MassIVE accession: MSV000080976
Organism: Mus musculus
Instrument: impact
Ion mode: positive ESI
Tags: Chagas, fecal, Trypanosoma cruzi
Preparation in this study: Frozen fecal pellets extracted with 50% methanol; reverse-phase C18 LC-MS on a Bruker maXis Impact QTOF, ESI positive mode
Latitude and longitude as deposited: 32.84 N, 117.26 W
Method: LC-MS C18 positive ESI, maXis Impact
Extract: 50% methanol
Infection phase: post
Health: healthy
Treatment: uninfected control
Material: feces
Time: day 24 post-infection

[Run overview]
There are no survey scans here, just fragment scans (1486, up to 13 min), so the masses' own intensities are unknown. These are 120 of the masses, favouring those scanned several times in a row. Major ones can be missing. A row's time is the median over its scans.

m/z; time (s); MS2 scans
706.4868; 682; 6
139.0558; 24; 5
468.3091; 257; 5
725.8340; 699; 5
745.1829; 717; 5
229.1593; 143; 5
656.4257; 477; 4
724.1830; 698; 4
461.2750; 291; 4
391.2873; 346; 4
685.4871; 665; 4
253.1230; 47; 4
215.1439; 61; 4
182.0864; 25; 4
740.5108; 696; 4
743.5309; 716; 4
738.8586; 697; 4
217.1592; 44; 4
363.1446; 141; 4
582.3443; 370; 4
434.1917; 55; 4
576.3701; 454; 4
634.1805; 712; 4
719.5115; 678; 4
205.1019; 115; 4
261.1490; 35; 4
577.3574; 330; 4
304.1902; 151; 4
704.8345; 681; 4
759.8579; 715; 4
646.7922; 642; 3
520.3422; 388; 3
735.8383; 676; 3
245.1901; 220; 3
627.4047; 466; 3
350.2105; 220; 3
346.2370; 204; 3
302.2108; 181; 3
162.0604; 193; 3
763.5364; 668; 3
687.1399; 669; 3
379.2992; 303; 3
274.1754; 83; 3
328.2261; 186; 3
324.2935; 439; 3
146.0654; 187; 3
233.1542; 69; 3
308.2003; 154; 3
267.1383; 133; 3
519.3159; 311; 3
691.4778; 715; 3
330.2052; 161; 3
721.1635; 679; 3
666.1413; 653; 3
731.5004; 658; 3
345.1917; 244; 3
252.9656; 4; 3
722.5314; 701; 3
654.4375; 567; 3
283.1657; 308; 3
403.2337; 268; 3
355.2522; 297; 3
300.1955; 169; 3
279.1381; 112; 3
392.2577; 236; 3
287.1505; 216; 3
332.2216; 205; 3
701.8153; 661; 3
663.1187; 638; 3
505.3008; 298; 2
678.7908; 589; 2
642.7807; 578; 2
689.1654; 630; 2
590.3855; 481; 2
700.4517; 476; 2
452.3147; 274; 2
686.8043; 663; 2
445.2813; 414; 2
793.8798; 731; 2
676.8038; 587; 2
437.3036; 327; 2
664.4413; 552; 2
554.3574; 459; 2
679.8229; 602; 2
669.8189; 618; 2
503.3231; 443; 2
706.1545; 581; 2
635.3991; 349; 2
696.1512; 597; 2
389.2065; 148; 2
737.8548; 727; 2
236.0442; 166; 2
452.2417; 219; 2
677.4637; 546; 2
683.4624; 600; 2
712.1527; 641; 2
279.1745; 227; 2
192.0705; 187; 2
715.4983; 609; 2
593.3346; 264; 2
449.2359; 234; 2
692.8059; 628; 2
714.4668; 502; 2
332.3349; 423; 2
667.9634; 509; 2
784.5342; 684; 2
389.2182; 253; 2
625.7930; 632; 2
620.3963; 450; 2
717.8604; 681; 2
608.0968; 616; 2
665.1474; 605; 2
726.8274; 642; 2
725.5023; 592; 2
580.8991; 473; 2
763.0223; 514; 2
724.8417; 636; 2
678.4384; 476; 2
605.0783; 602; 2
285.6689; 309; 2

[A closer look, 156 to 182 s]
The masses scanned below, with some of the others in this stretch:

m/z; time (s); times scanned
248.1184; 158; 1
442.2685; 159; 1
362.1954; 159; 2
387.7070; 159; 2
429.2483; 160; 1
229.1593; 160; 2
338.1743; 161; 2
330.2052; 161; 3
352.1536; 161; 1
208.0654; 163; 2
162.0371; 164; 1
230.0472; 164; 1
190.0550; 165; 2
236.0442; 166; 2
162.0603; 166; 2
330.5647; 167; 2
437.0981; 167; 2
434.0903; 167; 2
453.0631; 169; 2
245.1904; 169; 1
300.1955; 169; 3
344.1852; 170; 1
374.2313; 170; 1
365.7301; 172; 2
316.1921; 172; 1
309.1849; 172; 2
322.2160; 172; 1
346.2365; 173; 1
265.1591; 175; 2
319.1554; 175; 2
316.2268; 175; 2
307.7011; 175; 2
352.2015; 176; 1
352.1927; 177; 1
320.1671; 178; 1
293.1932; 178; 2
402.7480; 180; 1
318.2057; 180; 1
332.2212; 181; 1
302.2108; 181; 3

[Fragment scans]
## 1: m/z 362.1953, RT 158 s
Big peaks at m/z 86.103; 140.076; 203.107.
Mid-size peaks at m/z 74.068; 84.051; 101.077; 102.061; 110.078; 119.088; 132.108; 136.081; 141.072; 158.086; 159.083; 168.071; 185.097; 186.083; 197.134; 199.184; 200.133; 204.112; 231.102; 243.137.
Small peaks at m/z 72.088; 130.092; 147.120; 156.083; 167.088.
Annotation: Ion C15H28N3O7+, likely [M+H]+ of C15H27N3O7; structure open. Some main peaks are unassigned, so the spectrum may be mixed.

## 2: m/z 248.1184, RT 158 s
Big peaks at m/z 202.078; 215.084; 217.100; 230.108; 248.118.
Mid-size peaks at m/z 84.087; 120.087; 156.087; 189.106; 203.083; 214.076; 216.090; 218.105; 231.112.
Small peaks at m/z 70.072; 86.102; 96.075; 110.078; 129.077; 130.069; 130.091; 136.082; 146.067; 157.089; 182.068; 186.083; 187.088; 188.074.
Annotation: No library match. No formula scored well. Losses from the precursor: H2O to 230.108, C2H6O to 202.078.

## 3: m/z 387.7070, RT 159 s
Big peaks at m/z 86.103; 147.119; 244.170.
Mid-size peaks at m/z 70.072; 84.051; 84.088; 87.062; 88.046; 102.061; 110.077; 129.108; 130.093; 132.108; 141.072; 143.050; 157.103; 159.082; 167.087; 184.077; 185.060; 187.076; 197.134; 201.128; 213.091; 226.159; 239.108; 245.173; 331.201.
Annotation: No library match. No formula scored well. Fragments with one fitting formula: 147.119 C11H15+, 141.072 C11H9+.

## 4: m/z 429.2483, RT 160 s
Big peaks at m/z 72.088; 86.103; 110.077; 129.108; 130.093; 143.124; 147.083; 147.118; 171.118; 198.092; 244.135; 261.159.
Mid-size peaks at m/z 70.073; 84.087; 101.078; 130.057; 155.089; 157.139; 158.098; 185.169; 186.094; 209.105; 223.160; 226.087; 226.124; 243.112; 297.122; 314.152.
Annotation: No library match. No formula scored well. Fragments with one fitting formula: 158.098 C11H12N+, 147.118 C11H15+.

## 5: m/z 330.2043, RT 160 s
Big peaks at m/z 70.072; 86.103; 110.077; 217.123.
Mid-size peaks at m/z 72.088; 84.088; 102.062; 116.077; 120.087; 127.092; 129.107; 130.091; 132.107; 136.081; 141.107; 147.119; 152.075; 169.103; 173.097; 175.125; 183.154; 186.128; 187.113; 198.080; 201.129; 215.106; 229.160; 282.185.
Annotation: Ion C15H28N3O5+, likely [M+H]+ of C15H27N3O5; structure open. Some main peaks are unassigned, so the spectrum may be mixed.

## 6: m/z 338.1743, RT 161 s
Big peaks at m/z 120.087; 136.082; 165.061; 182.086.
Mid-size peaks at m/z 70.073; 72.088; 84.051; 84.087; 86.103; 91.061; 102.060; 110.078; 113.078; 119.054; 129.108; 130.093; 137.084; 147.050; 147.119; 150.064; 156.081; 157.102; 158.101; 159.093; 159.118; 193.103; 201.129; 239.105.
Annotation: Tentative composition C16H24N3O5+. Some main peaks are unassigned, so the spectrum may be mixed.

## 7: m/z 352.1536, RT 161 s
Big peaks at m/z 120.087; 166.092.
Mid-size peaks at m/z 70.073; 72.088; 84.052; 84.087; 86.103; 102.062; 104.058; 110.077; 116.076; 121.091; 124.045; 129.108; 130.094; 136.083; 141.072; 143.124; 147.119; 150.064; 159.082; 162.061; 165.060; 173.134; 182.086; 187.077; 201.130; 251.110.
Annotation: Ion C16H22N3O6+, likely [M+H]+ of C16H21N3O6; structure open.

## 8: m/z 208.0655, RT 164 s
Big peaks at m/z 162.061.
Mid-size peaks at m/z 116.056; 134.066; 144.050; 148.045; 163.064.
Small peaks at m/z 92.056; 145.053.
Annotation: Tentative composition C7H14NO4S+. This scan alone may not settle the call.
Peaks: m/z 162.061 C6H12NO2S+; m/z 148.045 C5H10NO2S+

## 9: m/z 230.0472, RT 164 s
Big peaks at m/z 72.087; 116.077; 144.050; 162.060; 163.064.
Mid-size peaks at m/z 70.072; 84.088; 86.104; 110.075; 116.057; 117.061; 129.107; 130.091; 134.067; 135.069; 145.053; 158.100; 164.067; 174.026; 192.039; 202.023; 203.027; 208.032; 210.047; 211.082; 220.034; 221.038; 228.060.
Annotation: Tentative composition C7H13NNaO4S+. Another ion of the same compound would help confirm this. Some main peaks are unassigned, so the spectrum may be mixed.

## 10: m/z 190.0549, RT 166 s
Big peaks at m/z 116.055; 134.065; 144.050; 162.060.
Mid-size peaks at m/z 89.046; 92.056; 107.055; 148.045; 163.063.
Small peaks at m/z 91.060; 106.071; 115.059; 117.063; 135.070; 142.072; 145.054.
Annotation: Tentative composition C7H12NO3S+. This scan alone may not settle the call.
Peaks: m/z 162.060 C6H12NO2S+; m/z 144.050 C6H10NOS+; m/z 134.065 C5H12NOS+
Chance of each structure for C7H11NO3S [M+H]+: CC(NC1CCSC1=O)C(=O)O 19%; CC1(C)SCC(C(=O)O)N1C=O 3%; something else 78%

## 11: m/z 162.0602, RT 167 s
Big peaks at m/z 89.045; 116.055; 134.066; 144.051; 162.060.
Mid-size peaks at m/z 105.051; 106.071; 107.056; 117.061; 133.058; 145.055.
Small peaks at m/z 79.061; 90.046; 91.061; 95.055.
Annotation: Tentative composition C6H12NO2S+. This scan alone may not settle the call.

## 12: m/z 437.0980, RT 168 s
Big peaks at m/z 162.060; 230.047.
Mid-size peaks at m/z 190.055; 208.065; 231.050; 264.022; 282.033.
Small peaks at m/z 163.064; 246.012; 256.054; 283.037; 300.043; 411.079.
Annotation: Tentative composition C20H18N2NaO8+.
Peaks: m/z 230.047 C12H8NO4+

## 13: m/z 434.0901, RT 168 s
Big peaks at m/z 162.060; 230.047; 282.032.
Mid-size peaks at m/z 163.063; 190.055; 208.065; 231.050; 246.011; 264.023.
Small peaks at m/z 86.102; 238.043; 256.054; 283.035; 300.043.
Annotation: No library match. Candidate ion formulas, none certain: C15H20N3O10S+ 0.09.

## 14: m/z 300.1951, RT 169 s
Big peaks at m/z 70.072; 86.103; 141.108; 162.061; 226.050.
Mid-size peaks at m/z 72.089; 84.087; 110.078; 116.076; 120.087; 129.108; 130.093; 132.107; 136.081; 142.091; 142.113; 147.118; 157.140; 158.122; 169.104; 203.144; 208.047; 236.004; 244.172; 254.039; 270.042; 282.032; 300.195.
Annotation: Tentative composition C14H26N3O4+. This scan alone may not settle the call. Some main peaks are unassigned, so the spectrum may be mixed.

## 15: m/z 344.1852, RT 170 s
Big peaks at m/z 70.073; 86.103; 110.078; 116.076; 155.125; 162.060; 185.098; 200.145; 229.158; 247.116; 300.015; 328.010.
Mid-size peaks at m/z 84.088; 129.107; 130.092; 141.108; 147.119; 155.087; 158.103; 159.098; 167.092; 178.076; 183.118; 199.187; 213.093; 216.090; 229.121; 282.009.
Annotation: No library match. No formula scored well. Fragments with one fitting formula: 155.087 C12H11+, 147.119 C11H15+.

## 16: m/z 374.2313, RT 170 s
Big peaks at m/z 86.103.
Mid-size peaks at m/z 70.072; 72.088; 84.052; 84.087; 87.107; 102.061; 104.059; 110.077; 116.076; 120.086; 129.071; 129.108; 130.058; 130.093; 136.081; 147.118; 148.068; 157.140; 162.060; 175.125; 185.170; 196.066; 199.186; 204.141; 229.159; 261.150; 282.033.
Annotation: Tentative composition C17H32N3O6+. This scan alone may not settle the call. Some main peaks are unassigned, so the spectrum may be mixed.

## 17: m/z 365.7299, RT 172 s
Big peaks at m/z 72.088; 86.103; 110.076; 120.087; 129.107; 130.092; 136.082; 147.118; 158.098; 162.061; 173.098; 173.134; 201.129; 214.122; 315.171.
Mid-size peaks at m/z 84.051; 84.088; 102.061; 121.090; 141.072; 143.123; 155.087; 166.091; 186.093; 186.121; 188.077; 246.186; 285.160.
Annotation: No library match. No formula scored well. Fragments with one fitting formula: 158.098 C11H12N+, 155.087 C12H11+, 147.118 C11H15+, 141.072 C11H9+.

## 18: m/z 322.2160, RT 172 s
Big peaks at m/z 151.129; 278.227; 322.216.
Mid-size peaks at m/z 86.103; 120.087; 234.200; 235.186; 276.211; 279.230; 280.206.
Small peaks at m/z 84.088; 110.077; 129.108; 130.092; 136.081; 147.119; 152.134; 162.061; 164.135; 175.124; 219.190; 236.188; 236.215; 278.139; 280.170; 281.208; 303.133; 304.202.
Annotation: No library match. No formula scored well. Losses from the precursor: C2H2O to 280.206, CO2 to 278.227, CH2O2 to 276.211.

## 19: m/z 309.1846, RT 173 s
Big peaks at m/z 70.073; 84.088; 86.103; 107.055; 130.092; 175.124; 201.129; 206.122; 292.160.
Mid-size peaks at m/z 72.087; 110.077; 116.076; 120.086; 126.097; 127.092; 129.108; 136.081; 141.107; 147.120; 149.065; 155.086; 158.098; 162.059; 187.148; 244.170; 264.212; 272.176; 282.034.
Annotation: Tentative composition C16H25N2O4+. This scan alone may not settle the call. Some main peaks are unassigned, so the spectrum may be mixed.

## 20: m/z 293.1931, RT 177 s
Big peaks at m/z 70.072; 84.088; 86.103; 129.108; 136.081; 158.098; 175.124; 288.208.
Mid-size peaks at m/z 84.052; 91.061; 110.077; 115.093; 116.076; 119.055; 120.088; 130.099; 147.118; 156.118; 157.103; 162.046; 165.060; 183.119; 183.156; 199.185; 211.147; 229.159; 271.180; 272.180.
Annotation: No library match. No formula scored well. Fragments with one fitting formula: 157.103 C12H13+, 147.118 C11H15+.

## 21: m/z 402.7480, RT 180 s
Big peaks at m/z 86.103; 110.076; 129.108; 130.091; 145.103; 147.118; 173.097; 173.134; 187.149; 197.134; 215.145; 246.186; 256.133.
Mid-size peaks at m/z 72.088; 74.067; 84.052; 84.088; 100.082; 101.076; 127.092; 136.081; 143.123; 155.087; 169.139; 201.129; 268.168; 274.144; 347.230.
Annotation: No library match. No formula scored well. Fragments with one fitting formula: 173.134 C13H17+, 155.087 C12H11+, 147.118 C11H15+, 145.103 C11H13+.

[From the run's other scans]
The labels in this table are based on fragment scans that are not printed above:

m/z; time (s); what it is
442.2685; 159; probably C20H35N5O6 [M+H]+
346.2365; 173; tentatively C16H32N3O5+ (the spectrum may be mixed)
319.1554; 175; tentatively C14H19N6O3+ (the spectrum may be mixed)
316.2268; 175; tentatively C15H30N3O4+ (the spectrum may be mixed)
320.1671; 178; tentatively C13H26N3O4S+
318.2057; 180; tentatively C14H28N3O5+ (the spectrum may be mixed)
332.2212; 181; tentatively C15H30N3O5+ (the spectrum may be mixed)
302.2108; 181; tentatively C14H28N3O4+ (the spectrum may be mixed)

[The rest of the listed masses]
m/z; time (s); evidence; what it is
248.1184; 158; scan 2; unknown
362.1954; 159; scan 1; probably C15H27N3O7 [M+H]+ (the spectrum may be mixed)
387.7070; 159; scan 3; unknown
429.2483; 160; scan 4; unknown
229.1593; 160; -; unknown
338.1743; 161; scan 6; tentatively C16H24N3O5+ (the spectrum may be mixed)
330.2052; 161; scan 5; probably C15H27N3O5 [M+H]+ (the spectrum may be mixed)
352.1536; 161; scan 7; probably C16H21N3O6 [M+H]+
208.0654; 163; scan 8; tentatively C7H14NO4S+
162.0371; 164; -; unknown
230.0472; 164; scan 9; tentatively C7H13NNaO4S+ (the spectrum may be mixed)
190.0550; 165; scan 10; tentatively C7H12NO3S+
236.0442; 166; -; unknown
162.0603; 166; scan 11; tentatively C6H12NO2S+
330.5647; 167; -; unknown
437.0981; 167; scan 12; tentatively C20H18N2NaO8+
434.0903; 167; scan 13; unknown
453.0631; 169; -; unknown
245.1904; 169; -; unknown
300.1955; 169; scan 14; tentatively C14H26N3O4+ (the spectrum may be mixed)
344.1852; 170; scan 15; unknown
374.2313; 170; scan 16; tentatively C17H32N3O6+ (the spectrum may be mixed)
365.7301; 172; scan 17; unknown
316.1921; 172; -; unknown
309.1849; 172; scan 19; tentatively C16H25N2O4+ (the spectrum may be mixed)
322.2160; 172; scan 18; unknown
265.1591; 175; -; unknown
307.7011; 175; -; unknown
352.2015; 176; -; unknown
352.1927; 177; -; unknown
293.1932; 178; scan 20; unknown
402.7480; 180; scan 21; unknown